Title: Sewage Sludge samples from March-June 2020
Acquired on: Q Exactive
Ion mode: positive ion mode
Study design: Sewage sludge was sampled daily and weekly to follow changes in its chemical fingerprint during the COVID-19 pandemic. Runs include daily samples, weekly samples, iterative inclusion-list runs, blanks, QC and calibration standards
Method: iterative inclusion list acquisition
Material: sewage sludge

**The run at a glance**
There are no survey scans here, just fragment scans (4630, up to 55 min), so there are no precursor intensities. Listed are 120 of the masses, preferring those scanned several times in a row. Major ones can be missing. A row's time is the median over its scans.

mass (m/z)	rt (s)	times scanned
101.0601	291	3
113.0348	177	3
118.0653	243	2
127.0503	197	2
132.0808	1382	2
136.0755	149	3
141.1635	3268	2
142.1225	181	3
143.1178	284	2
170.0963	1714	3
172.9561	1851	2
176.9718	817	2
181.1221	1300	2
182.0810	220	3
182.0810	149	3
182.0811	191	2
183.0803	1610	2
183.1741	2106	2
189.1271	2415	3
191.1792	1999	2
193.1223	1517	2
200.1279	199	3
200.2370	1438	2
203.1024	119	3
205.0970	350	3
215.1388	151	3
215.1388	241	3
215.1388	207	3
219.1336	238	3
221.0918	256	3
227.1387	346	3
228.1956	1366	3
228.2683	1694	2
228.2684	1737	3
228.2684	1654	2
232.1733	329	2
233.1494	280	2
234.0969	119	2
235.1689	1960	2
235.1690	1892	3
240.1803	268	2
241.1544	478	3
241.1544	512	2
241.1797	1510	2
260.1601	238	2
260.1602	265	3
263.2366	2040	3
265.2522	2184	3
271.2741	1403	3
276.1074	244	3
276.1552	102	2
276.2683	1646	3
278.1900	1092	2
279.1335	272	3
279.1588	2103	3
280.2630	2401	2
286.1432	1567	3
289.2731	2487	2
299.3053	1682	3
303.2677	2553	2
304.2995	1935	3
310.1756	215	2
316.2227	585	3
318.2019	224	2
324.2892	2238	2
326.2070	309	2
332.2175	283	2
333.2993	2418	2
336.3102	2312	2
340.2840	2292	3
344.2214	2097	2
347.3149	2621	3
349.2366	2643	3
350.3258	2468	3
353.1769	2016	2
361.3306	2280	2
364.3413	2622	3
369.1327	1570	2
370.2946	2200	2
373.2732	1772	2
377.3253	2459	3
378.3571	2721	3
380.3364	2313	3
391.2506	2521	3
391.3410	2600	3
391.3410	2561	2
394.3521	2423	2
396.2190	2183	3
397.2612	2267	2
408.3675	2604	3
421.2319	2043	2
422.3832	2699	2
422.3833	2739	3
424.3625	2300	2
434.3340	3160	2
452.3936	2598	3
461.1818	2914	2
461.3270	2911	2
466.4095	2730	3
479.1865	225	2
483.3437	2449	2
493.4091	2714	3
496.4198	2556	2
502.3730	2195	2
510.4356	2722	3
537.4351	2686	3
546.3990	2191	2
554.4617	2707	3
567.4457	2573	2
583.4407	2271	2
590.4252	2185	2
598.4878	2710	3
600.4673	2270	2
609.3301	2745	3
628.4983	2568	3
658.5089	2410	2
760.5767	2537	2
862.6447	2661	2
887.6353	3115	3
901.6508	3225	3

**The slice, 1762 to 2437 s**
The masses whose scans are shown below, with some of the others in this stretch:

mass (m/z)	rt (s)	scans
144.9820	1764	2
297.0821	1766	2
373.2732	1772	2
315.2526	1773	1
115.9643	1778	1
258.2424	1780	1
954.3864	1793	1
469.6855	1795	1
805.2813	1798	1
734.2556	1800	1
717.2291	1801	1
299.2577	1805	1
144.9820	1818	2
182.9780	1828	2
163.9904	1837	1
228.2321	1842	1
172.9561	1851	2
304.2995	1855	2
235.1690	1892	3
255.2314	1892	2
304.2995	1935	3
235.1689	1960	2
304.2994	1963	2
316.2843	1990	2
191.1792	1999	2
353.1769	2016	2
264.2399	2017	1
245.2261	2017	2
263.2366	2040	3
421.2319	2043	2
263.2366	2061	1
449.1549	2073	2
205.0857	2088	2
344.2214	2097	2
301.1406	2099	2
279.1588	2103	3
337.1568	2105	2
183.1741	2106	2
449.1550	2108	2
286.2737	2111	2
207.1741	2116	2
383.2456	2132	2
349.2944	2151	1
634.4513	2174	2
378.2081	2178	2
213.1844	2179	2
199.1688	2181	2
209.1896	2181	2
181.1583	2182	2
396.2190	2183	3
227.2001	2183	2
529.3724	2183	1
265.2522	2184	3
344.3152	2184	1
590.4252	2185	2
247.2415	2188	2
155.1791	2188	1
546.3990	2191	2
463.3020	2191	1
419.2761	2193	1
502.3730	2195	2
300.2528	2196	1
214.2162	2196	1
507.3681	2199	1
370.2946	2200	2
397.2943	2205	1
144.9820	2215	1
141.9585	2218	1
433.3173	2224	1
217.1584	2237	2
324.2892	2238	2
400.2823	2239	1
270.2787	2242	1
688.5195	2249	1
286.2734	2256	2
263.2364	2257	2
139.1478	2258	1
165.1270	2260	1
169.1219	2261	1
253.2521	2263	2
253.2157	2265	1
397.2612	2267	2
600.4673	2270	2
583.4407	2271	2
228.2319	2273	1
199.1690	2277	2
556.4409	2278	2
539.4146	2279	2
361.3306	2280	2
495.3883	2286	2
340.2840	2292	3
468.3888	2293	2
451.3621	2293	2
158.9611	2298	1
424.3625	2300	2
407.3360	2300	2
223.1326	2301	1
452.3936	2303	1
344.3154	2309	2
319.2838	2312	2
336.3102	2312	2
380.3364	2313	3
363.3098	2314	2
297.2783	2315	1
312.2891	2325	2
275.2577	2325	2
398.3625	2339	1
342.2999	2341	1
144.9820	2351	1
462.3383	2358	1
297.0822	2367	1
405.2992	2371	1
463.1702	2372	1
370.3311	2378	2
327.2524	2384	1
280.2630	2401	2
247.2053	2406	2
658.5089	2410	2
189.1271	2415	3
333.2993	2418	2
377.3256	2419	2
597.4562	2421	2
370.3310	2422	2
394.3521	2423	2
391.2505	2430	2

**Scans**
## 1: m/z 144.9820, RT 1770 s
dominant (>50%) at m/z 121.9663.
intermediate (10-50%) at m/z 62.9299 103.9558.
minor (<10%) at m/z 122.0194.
Likely inorganic or metal-containing ion.

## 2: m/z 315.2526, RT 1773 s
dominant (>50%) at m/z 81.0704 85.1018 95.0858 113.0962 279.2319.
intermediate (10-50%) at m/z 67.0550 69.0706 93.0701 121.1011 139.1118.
Likely formula C18H34O4 ([M+H]+, ion C18H35O4+).
Peak formulas, by exact mass:
- 67.0550 C5H7+
- 69.0706 C5H9+
- 81.0704 C6H9+
- 85.1018 C6H13+
- 93.0701 C7H9+
- 95.0858 C7H11+
- 113.0962 C7H13O+
- 121.1011 C9H13+
- 139.1118 C9H15O+
- 279.2319 C18H31O2+ (2 H2O lost)

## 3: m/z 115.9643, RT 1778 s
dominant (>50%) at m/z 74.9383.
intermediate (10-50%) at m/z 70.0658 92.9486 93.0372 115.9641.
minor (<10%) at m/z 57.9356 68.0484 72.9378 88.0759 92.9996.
Likely inorganic or metal-containing ion. This scan alone may not settle the call.

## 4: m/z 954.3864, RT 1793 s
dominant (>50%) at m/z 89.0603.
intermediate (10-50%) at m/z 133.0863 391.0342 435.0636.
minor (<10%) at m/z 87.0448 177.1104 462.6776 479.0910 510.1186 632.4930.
Fragments with one fitting formula: 133.0863 C6H13O3+, 89.0603 C4H9O2+, 87.0448 C4H7O2+. Commonly read as 133.0863 (polyethylene glycol unit), 89.0603 (polyethylene glycol unit), though other structures fit.

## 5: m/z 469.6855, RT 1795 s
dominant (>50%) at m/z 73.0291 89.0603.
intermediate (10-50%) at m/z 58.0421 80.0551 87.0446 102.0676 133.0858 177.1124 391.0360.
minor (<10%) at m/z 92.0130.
Fragments with one fitting formula: 89.0603 C4H9O2+, 87.0446 C4H7O2+. Commonly read as 89.0603 (polyethylene glycol unit), though other structures fit.

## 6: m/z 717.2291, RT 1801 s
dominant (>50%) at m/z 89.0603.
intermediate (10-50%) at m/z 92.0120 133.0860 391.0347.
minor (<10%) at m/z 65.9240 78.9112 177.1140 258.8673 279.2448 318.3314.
Fragments with one fitting formula: 133.0860 C6H13O3+, 89.0603 C4H9O2+. Commonly read as 133.0860 (polyethylene glycol unit), 89.0603 (polyethylene glycol unit), though other structures fit.

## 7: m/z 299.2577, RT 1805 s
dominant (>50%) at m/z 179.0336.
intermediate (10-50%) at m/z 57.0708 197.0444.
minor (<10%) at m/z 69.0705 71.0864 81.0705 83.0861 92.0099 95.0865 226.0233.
Best ion formula, uncertain: C18H35O3+. Some main peaks are unassigned, so the spectrum may be mixed.

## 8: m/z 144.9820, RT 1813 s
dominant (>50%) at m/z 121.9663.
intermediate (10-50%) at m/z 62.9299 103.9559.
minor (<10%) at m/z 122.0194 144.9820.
Likely inorganic or metal-containing ion.

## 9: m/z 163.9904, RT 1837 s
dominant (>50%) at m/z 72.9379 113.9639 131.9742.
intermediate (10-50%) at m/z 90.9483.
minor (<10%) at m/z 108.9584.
Likely inorganic or metal-containing ion.

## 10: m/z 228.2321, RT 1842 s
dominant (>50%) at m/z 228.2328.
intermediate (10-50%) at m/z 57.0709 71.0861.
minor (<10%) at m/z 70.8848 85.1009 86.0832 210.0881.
Composition C14H30NO+; not identified further. This scan alone may not settle the call.
Peak formulas, by exact mass:
- 57.0709 C4H9+
- 71.0861 C5H11+
- 85.1009 C6H13+
- 228.2328 C14H30NO+ precursor

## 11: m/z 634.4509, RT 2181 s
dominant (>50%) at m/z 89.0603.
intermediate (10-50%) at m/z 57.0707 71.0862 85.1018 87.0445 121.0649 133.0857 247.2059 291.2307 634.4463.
Tentatively Nonoxynol-9, CCCCCCCCCc1ccc(OCCOCCOCCOCCOCCOCCOCCOCCOCCO)cc1 (C33H60O10, [M+NH4]+).
Peak formulas, by exact mass:
- 57.0707 C4H9+
- 71.0862 C5H11+
- 85.1018 C6H13+
- 87.0445 C4H7O2+
- 89.0603 C4H9O2+
- 121.0649 C8H9O+
- 133.0857 C6H13O3+
- 247.2059 C17H27O+
Chance of each structure for C33H60O10 [M+NH4]+:
- Nonoxynol-9, CCCCCCCCCc1ccc(OCCOCCOCCOCCOCCOCCOCCOCCOCCO)cc1 0.52
- CCCCCCC(C)(C)c1ccc(OCCOCCOCCOCCOCCOCCOCCOCCOCCO)cc1 0.08
- CCC(C)CC(C)(CC)c1ccc(OCCOCCOCCOCCOCCOCCOCCOCCOCCO)cc1 0.06
- CCC(C)CCC(CC)c1ccc(OCCOCCOCCOCCOCCOCCOCCOCCOCCO)cc1 0.06
- none of these 0.28

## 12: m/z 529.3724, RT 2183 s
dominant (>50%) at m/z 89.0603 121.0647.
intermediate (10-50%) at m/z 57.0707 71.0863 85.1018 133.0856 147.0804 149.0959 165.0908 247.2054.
Tentatively CCCCCCCCCc1ccc(OCCOCCOCCOCCOCCOCCOCCO)cc1 or a related isomer (C29H52O8, [M+H]+).
Peak formulas, by exact mass:
- 57.0707 C4H9+
- 71.0863 C5H11+
- 85.1018 C6H13+
- 121.0647 C8H9O+
- 147.0804 C10H11O+
- 149.0959 C10H13O+
- 165.0908 C10H13O2+
- 247.2054 C17H27O+
Chance of each structure for C29H52O8 [M+H]+:
- CCCCCCCCCc1ccc(OCCOCCOCCOCCOCCOCCOCCO)cc1 0.43
- CCCCCCC(C)(C)c1ccc(OCCOCCOCCOCCOCCOCCOCCO)cc1 0.05
- CCCCCCCCCc1ccccc1OCCOCCOCCOCCOCCOCCOCCO 0.03
- none of these 0.49

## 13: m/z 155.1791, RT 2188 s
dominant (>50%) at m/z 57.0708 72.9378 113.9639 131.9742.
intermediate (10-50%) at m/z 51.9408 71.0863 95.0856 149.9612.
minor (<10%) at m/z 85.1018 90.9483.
Fragments with one fitting formula: 85.1018 C6H13+.

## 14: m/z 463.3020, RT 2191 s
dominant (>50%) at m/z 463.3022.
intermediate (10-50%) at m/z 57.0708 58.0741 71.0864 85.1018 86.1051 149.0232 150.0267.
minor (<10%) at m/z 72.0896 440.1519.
Tentatively CCCCCCC(C)(C)c1ccc(OCCOCCOCCOCCOCCO)cc1 or a related isomer (C25H44O6, [M+Na]+). Another ion of the same compound would help confirm this.
Peak formulas, by exact mass:
- 57.0708 C4H9+
- 71.0864 C5H11+
- 85.1018 C6H13+
- 149.0232 C8H5O3+
- 463.3022 C25H44NaO6+ precursor

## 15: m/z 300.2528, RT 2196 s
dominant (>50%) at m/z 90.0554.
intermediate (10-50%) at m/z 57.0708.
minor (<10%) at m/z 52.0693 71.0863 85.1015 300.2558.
Likely formula C17H33NO3 ([M+H]+, ion C17H34NO3+). Likely class: Carboxylic acids and derivatives.
Peak formulas, by exact mass:
- 57.0708 C4H9+
- 71.0863 C5H11+
- 85.1015 C6H13+
- 90.0554 C3H8NO2+
- 300.2558 C17H34NO3+ precursor
Chance of each structure for C17H33NO3 [M+H]+:
- 2-[methyl(tetradecanoyl)amino]acetic acid, CCCCCCCCCCCCCC(=O)N(C)CC(=O)O 0.22
- none of these 0.78

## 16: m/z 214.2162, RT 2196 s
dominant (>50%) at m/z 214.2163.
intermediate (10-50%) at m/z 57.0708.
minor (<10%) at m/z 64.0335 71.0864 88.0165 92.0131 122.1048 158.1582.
Best ion formula, uncertain: C13H28NO+.

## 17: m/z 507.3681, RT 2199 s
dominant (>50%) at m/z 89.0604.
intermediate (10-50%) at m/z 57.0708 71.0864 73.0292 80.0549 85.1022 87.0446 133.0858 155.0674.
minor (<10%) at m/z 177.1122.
Fragments with one fitting formula: 89.0604 C4H9O2+, 87.0446 C4H7O2+. Commonly read as 89.0604 (polyethylene glycol unit), though other structures fit.

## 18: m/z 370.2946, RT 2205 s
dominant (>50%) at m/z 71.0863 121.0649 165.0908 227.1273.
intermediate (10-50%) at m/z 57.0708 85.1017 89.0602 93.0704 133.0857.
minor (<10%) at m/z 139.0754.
Likely formula C21H36O4 ([M+NH4]+, ion C21H40NO4+).
Peak formulas, by exact mass:
- 57.0708 C4H9+
- 71.0863 C5H11+
- 85.1017 C6H13+
- 93.0704 C7H9+
- 121.0649 C8H9O+
- 139.0754 C8H11O2+
- 165.0908 C10H13O2+
Chance of each structure for C21H36O4 [M+NH4]+:
- CCCCCCC(C)(C)c1ccc(OCCOCCOCCO)cc1 0.29
- none of these 0.71

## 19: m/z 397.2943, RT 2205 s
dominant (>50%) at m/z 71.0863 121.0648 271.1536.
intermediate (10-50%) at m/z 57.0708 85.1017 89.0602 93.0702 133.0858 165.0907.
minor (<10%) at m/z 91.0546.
Likely formula C23H40O5 ([M+H]+, ion C23H41O5+).
Peak formulas, by exact mass:
- 57.0708 C4H9+
- 71.0863 C5H11+
- 85.1017 C6H13+
- 91.0546 C7H7+
- 93.0702 C7H9+
- 121.0648 C8H9O+
- 165.0907 C10H13O2+
Chance of each structure for C23H40O5 [M+H]+:
- CCCCCCC(C)(C)c1ccc(OCCOCCOCCOCCO)cc1 0.08
- nonoxynol 4, CCCCCCCCCc1ccc(OCCOCCOCCOCCO)cc1 0.07
- none of these 0.85

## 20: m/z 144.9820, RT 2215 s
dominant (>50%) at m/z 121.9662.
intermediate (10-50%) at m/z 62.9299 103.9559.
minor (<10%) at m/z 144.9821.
Likely inorganic or metal-containing ion.

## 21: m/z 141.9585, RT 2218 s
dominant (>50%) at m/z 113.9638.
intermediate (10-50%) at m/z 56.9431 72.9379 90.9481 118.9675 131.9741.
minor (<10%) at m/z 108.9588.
Likely inorganic or metal-containing ion.

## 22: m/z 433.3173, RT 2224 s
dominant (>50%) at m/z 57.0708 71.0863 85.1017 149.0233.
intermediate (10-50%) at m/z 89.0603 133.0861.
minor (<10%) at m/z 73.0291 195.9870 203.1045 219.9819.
Fragments with one fitting formula: 133.0861 C6H13O3+, 89.0603 C4H9O2+, 85.1017 C6H13+, 73.0291 C3H5O2+. Commonly read as 89.0603 (polyethylene glycol unit), though other structures fit.

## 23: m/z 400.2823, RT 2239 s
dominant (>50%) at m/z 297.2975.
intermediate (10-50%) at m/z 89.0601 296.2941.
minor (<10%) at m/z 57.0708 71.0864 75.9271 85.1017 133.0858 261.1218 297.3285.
Fragments with one fitting formula: 133.0858 C6H13O3+, 89.0601 C4H9O2+, 85.1017 C6H13+.

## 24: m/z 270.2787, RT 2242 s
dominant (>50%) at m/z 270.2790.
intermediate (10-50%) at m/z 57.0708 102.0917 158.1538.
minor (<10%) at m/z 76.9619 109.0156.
Likely formula C17H35NO ([M+H]+, ion C17H36NO+).
Peak formulas, by exact mass:
- 57.0708 C4H9+
- 102.0917 C5H12NO+
- 158.1538 C9H20NO+
- 270.2790 C17H36NO+ precursor
Chance of each structure for C17H35NO [M+H]+:
- 7-methyl-N-octyloctanamide, CCCCCCCCNC(=O)CCCCCC(C)C 0.12
- N-octylnonanamide, CCCCCCCCNC(=O)CCCCCCCC 0.08
- Capsi-amide, CC(=O)NCCCCCCCCCCCCC(C)C 0.06
- N-Methyl hexadecanamide, CCCCCCCCCCCCCCCC(=O)NC 0.04
- N-dodecylpentanamide, CCCCCCCCCCCCNC(=O)CCCC 0.03
- none of these 0.67

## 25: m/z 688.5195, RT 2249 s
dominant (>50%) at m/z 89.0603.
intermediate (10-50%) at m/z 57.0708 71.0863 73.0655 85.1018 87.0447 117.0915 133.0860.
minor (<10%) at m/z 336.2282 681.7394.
Tentatively CCCCCCCCCCCCOCCOCCOCCOCCOCCOCCOCCOCCOCCOCCOCCO or a related isomer (C34H70O12, [M+NH4]+).
Peak formulas, by exact mass:
- 57.0708 C4H9+
- 71.0863 C5H11+
- 73.0655 C4H9O+
- 85.1018 C6H13+
- 87.0447 C4H7O2+
- 89.0603 C4H9O2+
- 117.0915 C6H13O2+
- 133.0860 C6H13O3+

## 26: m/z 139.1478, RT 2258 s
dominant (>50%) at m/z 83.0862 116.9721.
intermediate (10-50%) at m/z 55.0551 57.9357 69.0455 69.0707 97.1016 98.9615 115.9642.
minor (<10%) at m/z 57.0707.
Best ion formula, uncertain: C10H19+. The call may need more than this one scan.

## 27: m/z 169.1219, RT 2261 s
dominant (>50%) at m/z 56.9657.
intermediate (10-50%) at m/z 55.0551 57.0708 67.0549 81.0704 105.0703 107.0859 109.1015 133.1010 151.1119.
Likely formula C10H16O2 ([M+H]+, ion C10H17O2+).
Peak formulas, by exact mass:
- 55.0551 C4H7+
- 57.0708 C4H9+
- 67.0549 C5H7+
- 81.0704 C6H9+ (C4H8O2 lost)
- 105.0703 C8H9+
- 107.0859 C8H11+ (C2H6O2 lost)
- 109.1015 C8H13+ (C2H4O2 lost)
- 133.1010 C10H13+ (2 H2O lost)
- 151.1119 C10H15O+ (H2O lost)

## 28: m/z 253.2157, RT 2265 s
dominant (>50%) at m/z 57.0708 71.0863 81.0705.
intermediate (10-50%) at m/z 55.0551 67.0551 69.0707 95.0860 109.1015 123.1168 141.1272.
Tentatively 5-Oxohexadecanoic acid, CCCCCCCCCCCC(=O)CCCC(=O)O or a related isomer (C16H30O3, [M+H-H2O]+). Likely class: Fatty Acyls.
Peak formulas, by exact mass:
- 55.0551 C4H7+
- 57.0708 C4H9+
- 67.0551 C5H7+
- 69.0707 C5H9+
- 71.0863 C5H11+
- 81.0705 C6H9+
- 95.0860 C7H11+
- 109.1015 C8H13+
- 123.1168 C9H15+
- 141.1272 C9H17O+
Chance of each structure for C16H30O3 [M+H-H2O]+:
- 5-Oxohexadecanoic acid, CCCCCCCCCCCC(=O)CCCC(=O)O 0.26
- none of these 0.74

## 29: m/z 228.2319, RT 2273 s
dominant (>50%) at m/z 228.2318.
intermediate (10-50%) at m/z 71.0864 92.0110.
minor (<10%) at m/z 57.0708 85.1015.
Composition C14H30NO+; not identified further.
Peak formulas, by exact mass:
- 57.0708 C4H9+
- 71.0864 C5H11+
- 85.1015 C6H13+
- 228.2318 C14H30NO+ precursor

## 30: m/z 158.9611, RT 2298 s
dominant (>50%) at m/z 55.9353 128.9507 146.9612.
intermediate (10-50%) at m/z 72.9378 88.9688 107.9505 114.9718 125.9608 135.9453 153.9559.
Likely inorganic or metal-containing ion.

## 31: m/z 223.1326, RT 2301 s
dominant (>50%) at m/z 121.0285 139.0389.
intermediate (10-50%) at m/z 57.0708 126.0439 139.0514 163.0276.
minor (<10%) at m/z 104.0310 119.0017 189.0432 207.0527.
Tentatively Hexyl salicylate, CCCCCCOC(=O)c1ccccc1O (C13H18O3, [M+H]+). Likely class: Benzene and substituted derivatives.
Peak formulas, by exact mass:
- 57.0708 C4H9+
- 121.0285 C7H5O2+
- 139.0389 C7H7O3+ (C6H12 lost)
Chance of each structure for C13H18O3 [M+H]+:
- Hexyl salicylate, CCCCCCOC(=O)c1ccccc1O 0.62
- Hexylparaben, CCCCCCOC(=O)c1ccc(O)cc1 0.14
- none of these 0.24

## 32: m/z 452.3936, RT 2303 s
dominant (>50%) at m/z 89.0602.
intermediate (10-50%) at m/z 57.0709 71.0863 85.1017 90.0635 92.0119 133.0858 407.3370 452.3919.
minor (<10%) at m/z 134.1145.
Best ion formula, uncertain: C24H54NO6+. The call may need more than this one scan.
Peak formulas, by exact mass:
- 57.0709 C4H9+
- 71.0863 C5H11+
- 85.1017 C6H13+
- 407.3370 C22H47O6+ (C2H7N lost)
- 452.3919 C24H54NO6+ precursor
Chance of each structure for C24H50O6 [M+NH4]+:
- CCCCCCCCCCCCCCOCCOCCOCCOCCOCCO 0.28
- none of these 0.72

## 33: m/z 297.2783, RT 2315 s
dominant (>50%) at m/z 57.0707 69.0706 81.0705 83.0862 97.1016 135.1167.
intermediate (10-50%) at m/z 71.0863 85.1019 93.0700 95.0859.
A weak lead: FA 18:1 methyl ester, C19H36O2, [M+H]+.
Peak formulas, by exact mass:
- 57.0707 C4H9+
- 69.0706 C5H9+
- 71.0863 C5H11+
- 81.0705 C6H9+
- 83.0862 C6H11+
- 85.1019 C6H13+
- 93.0700 C7H9+
- 95.0859 C7H11+
- 97.1016 C7H13+
- 135.1167 C10H15+

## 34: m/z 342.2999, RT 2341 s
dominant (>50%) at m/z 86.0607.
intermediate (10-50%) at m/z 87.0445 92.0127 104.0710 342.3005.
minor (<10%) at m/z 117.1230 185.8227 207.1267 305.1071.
Tentatively GABA-C16:0, CCCCCCCCCCCCCCCC(=O)NCCCC(=O)O or a related isomer (C20H39NO3, [M+H]+).
Peak formulas, by exact mass:
- 86.0607 C4H8NO+
- 87.0445 C4H7O2+
- 104.0710 C4H10NO2+
- 342.3005 C20H40NO3+ precursor

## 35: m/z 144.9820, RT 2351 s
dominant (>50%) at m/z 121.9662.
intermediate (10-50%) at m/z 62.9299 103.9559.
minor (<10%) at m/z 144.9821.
Likely inorganic or metal-containing ion.

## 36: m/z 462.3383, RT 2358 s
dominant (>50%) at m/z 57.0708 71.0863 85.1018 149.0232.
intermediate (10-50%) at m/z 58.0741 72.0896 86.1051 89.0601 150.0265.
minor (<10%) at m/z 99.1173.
Fragments with one fitting formula: 99.1173 C7H15+, 89.0601 C4H9O2+, 85.1018 C6H13+.

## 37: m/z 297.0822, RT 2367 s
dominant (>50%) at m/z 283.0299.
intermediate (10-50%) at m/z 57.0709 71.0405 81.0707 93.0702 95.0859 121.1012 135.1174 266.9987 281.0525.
Likely metal adduct ion. This scan alone may not settle the call.

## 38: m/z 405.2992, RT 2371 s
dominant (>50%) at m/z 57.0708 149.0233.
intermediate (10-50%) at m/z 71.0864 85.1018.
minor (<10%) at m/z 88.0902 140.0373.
Likely formula C25H40O4 ([M+H]+, ion C25H41O4+). Likely class: Benzene and substituted derivatives.
Peak formulas, by exact mass:
- 57.0708 C4H9+
- 71.0864 C5H11+
- 85.1018 C6H13+
- 149.0233 C8H5O3+
Chance of each structure for C25H40O4 [M+H]+:
- 1-O-heptyl 2-O-(8-methylnonyl) benzene-1,2-dicarboxylate, CCCCCCCOC(=O)c1ccccc1C(=O)OCCCCCCCC(C)C 0.20
- CC(C)CCCCCCCOC(=O)c1ccccc1C(=O)OCCCCC(C)C (in silico) 0.10
- CC(C)CCCCCCOC(=O)c1ccccc1C(=O)OCCCCCC(C)C 0.05
- CCCCCCCCCCOC(=O)c1ccccc1C(=O)OC(C(C)C)C(C)C 0.04
- none of these 0.61

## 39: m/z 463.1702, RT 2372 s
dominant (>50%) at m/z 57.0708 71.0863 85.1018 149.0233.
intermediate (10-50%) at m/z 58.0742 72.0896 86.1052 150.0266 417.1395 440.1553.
Fragments with one fitting formula: 149.0233 C8H5O3+, 85.1018 C6H13+. Commonly read as 149.0233 (phthalate), though other structures fit.

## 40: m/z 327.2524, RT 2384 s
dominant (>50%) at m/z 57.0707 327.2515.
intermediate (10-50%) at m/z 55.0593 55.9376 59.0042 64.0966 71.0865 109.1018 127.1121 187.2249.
Best ion formula, uncertain: C19H35O4+.
Peak formulas, by exact mass:
- 57.0707 C4H9+
- 71.0865 C5H11+
- 109.1018 C8H13+
- 127.1121 C8H15O+
- 327.2515 C19H35O4+ precursor

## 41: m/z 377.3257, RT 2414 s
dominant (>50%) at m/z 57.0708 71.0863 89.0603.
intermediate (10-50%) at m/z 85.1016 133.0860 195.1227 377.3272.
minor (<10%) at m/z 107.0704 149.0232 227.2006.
Tentatively 2-[2-[2-(2-tridecoxyethoxy)ethoxy]ethoxy]ethanol, CCCCCCCCCCCCCOCCOCCOCCOCCO or a related isomer (C21H44O5, [M+H]+). Likely class: Organooxygen compounds.
Peak formulas, by exact mass:
- 57.0708 C4H9+
- 71.0863 C5H11+
- 85.1016 C6H13+
- 107.0704 C4H11O3+
- 195.1227 C8H19O5+
- 377.3272 C21H45O5+ precursor

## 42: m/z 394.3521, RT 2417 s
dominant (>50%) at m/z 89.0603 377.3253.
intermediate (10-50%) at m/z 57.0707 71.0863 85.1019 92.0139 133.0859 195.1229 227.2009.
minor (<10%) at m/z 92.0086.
Elutes with scan 41, and the two masses fit one molecule, C21H44O5, as [M+H]+ there and [M+NH4]+ here. Tentatively 2-[2-[2-(2-tridecoxyethoxy)ethoxy]ethoxy]ethanol, CCCCCCCCCCCCCOCCOCCOCCOCCO or a related isomer (C21H44O5, [M+NH4]+).
Peak formulas, by exact mass:
- 57.0707 C4H9+
- 71.0863 C5H11+
- 85.1019 C6H13+
- 195.1229 C8H19O5+
Chance of each structure for C21H44O5 [M+NH4]+:
- 2-[2-[2-(2-tridecoxyethoxy)ethoxy]ethoxy]ethanol, CCCCCCCCCCCCCOCCOCCOCCOCCO 0.45
- 2-[2-[2-[2-(11-methyldodecoxy)ethoxy]ethoxy]ethoxy]ethanol, CC(C)CCCCCCCCCCOCCOCCOCCOCCO 0.06
- none of these 0.49

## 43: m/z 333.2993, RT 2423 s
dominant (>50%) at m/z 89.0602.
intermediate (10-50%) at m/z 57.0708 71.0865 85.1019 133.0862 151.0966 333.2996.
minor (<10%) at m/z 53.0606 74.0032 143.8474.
Tentatively 2-[2-(2-tridecoxyethoxy)ethoxy]ethanol, CCCCCCCCCCCCCOCCOCCOCCO or a related isomer (C19H40O4, [M+H]+).
Peak formulas, by exact mass:
- 57.0708 C4H9+
- 71.0865 C5H11+
- 85.1019 C6H13+
- 151.0966 C6H15O4+
- 333.2996 C19H41O4+ precursor

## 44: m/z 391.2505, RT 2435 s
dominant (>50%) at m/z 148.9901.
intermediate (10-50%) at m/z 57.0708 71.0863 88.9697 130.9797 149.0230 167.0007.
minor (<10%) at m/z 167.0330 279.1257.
Best ion formula, uncertain: C20H39O5S+. Another ion of the same compound would help confirm this.
Peak formulas, by exact mass:
- 57.0708 C4H9+
- 71.0863 C5H11+
- 88.9697 C2HO2S+
- 130.9797 C4H3O3S+
- 148.9901 C4H5O4S+
- 167.0007 C4H7O5S+

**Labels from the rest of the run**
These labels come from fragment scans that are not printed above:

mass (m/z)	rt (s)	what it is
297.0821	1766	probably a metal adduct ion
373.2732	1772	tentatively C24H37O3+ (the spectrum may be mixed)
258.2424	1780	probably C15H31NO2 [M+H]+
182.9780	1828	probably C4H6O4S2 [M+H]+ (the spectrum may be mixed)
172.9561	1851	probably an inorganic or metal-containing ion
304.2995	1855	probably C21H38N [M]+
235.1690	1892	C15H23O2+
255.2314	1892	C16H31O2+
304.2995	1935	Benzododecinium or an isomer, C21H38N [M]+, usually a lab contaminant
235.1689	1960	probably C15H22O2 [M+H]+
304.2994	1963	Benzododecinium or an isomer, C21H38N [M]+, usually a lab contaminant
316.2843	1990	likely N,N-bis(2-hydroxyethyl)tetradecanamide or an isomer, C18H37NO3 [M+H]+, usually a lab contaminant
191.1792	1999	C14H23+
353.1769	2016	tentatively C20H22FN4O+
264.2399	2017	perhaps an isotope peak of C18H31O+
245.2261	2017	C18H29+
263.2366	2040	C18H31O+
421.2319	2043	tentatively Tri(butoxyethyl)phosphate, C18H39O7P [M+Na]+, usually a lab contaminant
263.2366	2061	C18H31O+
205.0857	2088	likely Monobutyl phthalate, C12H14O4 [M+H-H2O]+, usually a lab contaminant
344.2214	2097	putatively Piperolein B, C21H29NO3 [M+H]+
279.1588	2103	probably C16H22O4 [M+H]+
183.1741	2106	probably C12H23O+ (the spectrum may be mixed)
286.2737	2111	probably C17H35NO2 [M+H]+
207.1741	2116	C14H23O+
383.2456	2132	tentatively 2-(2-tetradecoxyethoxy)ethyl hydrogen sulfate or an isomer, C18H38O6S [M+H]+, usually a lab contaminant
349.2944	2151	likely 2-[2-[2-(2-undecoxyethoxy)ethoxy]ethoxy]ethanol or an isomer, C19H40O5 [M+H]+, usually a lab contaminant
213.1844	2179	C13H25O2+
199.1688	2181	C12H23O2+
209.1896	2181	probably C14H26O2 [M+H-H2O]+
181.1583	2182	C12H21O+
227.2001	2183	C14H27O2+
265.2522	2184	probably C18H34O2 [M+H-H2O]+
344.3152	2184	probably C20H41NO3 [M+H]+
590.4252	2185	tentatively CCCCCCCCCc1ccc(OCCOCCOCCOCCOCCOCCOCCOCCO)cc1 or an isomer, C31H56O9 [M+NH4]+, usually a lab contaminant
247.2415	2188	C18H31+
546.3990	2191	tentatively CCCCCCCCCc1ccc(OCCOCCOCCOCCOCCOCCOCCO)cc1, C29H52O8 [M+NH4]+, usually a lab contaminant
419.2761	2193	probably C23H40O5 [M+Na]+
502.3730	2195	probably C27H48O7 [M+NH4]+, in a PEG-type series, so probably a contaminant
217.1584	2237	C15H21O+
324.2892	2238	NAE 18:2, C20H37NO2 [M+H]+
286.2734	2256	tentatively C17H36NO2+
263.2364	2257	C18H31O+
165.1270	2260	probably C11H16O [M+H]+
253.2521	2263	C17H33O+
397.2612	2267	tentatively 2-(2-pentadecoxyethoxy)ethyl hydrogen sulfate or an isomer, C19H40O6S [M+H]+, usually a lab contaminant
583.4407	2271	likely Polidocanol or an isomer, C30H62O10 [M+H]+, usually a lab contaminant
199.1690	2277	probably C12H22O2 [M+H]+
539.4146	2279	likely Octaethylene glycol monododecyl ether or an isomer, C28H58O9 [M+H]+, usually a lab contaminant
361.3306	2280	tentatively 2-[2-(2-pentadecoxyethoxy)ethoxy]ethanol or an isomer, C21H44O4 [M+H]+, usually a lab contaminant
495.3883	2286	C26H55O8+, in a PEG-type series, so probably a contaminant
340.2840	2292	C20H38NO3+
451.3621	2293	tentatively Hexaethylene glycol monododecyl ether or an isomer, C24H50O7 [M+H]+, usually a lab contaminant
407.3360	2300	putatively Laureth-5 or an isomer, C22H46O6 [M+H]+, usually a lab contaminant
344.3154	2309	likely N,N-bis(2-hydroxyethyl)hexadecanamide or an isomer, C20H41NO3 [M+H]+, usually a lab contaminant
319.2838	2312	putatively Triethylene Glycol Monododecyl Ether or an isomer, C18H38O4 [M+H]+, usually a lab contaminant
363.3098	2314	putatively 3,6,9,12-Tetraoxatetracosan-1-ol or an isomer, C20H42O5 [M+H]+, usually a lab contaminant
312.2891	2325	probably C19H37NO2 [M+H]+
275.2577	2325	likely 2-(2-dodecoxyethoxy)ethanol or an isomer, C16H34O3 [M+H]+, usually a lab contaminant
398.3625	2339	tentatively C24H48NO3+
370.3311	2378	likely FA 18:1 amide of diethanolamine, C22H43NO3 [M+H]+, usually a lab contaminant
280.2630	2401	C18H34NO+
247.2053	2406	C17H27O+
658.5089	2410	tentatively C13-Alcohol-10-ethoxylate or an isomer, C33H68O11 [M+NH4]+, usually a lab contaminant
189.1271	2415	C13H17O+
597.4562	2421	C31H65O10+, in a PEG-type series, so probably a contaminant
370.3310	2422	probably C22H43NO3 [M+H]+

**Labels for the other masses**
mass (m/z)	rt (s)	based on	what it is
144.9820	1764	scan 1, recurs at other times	probably an inorganic or metal-containing ion (perhaps background, or a peak's tail)
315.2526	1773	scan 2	probably C18H34O4 [M+H]+
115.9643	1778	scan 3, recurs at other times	probably an inorganic or metal-containing ion (perhaps background, or a peak's tail)
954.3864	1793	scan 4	unknown
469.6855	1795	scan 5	unknown
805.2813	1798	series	likely an ethoxylated polymer, one of a series 44.026 Da apart in neutral mass
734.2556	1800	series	likely an ethoxylated polymer, one of a series 44.026 Da apart in neutral mass
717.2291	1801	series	likely an ethoxylated polymer, one of a series 44.026 Da apart in neutral mass
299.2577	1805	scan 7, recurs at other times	tentatively C18H35O3+ (the spectrum may be mixed) (perhaps background, or a peak's tail)
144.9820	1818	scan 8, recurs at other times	probably an inorganic or metal-containing ion (perhaps background, or a peak's tail)
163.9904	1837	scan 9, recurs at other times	probably an inorganic or metal-containing ion (perhaps background, or a peak's tail)
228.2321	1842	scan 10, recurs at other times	probably C14H30NO+ (perhaps background, or a peak's tail)
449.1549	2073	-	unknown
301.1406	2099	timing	probably [M+Na]+ of the molecule that gives 279.1588 (C16H22O4)
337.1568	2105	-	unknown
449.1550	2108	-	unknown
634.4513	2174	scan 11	tentatively Nonoxynol-9, C33H60O10 [M+NH4]+, usually a lab contaminant
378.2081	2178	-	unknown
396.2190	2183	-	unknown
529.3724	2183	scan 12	tentatively CCCCCCCCCc1ccc(OCCOCCOCCOCCOCCOCCOCCO)cc1 or an isomer, C29H52O8 [M+H]+, usually a lab contaminant
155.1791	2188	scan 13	unknown
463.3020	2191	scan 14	tentatively CCCCCCC(C)(C)c1ccc(OCCOCCOCCOCCOCCO)cc1 or an isomer, C25H44O6 [M+Na]+, usually a lab contaminant
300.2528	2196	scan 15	probably C17H33NO3 [M+H]+
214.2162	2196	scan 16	tentatively C13H28NO+
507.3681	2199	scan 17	unknown
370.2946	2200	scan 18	probably C21H36O4 [M+NH4]+, in a PEG-type series, so probably a contaminant
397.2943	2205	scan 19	probably C23H40O5 [M+H]+
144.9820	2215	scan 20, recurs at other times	probably an inorganic or metal-containing ion (perhaps background, or a peak's tail)
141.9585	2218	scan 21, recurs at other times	probably an inorganic or metal-containing ion (perhaps background, or a peak's tail)
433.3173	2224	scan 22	unknown
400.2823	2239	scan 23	unknown
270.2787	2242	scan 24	probably C17H35NO [M+H]+
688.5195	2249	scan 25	tentatively CCCCCCCCCCCCOCCOCCOCCOCCOCCOCCOCCOCCOCCOCCOCCO or an isomer, C34H70O12 [M+NH4]+, usually a lab contaminant
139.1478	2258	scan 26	tentatively C10H19+
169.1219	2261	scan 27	probably C10H16O2 [M+H]+
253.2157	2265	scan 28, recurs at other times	tentatively 5-Oxohexadecanoic acid or an isomer, C16H30O3 [M+H-H2O]+ (perhaps background, or a peak's tail)
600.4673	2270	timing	probably [M+NH4]+ of the molecule that gives 583.4407 (likely Polidocanol or an isomer), usually a lab contaminant
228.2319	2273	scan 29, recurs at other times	C14H30NO+ (perhaps background, or a peak's tail)
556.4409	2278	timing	probably [M+NH4]+ of the molecule that gives 539.4146 (likely Octaethylene glycol monododecyl ether or an isomer), usually a lab contaminant
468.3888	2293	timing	probably [M+NH4]+ of the molecule that gives 451.3621 (tentatively Hexaethylene glycol monododecyl ether or an isomer), usually a lab contaminant
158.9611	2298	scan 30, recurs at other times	probably an inorganic or metal-containing ion (perhaps background, or a peak's tail)
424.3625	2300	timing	probably [M+NH4]+ of the molecule that gives 407.3360 (putatively Laureth-5 or an isomer), usually a lab contaminant
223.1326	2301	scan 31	tentatively Hexyl salicylate, C13H18O3 [M+H]+
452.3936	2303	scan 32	tentatively C24H54NO6+
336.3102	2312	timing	probably [M+NH4]+ of the molecule that gives 319.2838 (putatively Triethylene Glycol Monododecyl Ether or an isomer), usually a lab contaminant
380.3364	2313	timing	probably [M+NH4]+ of the molecule that gives 363.3098 (putatively 3,6,9,12-Tetraoxatetracosan-1-ol or an isomer), usually a lab contaminant
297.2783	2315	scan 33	tentatively FA 18:1 methyl ester, C19H36O2 [M+H]+
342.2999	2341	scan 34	tentatively GABA-C16:0 or an isomer, C20H39NO3 [M+H]+
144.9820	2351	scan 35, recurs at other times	probably an inorganic or metal-containing ion (perhaps background, or a peak's tail)
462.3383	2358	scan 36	unknown
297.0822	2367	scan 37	probably a metal adduct ion
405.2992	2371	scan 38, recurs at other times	probably C25H40O4 [M+H]+ (perhaps background, or a peak's tail)
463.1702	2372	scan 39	unknown
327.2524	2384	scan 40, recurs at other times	tentatively C19H35O4+ (perhaps background, or a peak's tail)
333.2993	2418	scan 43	tentatively 2-[2-(2-tridecoxyethoxy)ethoxy]ethanol or an isomer, C19H40O4 [M+H]+, usually a lab contaminant
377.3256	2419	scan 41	tentatively 2-[2-[2-(2-tridecoxyethoxy)ethoxy]ethoxy]ethanol or an isomer, C21H44O5 [M+H]+, usually a lab contaminant
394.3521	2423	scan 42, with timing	probably [M+NH4]+ of the molecule that gives 377.3256 (C21H44O5), usually a lab contaminant
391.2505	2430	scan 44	tentatively C20H39O5S+

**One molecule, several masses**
- At 2103 s, 2 masses probably come from one molecule, C16H22O4: 279.1588 [M+H]+ and 301.1406 [M+Na]+.
- At 2271 s, 2 masses probably come from one molecule, likely Polidocanol or an isomer (C30H62O10), usually a lab contaminant: 583.4407 [M+H]+ and 600.4673 [M+NH4]+.
- At 2279 s, 2 masses probably come from one molecule, likely Octaethylene glycol monododecyl ether or an isomer (C28H58O9), usually a lab contaminant: 539.4146 [M+H]+ and 556.4409 [M+NH4]+.
- At 2293 s, 2 masses probably come from one molecule, tentatively Hexaethylene glycol monododecyl ether or an isomer (C24H50O7), usually a lab contaminant: 451.3621 [M+H]+ and 468.3888 [M+NH4]+.
- At 2300 s, 2 masses probably come from one molecule, putatively Laureth-5 or an isomer (C22H46O6), usually a lab contaminant: 407.3360 [M+H]+ and 424.3625 [M+NH4]+.
- At 2312 s, 2 masses probably come from one molecule, putatively Triethylene Glycol Monododecyl Ether or an isomer (C18H38O4), usually a lab contaminant: 319.2838 [M+H]+ and 336.3102 [M+NH4]+.
- At 2314 s, 2 masses probably come from one molecule, putatively 3,6,9,12-Tetraoxatetracosan-1-ol or an isomer (C20H42O5), usually a lab contaminant: 363.3098 [M+H]+ and 380.3364 [M+NH4]+.
- At 2419 s, 2 masses probably come from one molecule, tentatively 2-[2-[2-(2-tridecoxyethoxy)ethoxy]ethoxy]ethanol or an isomer (C21H44O5), usually a lab contaminant: 377.3256 [M+H]+ and 394.3521 [M+NH4]+.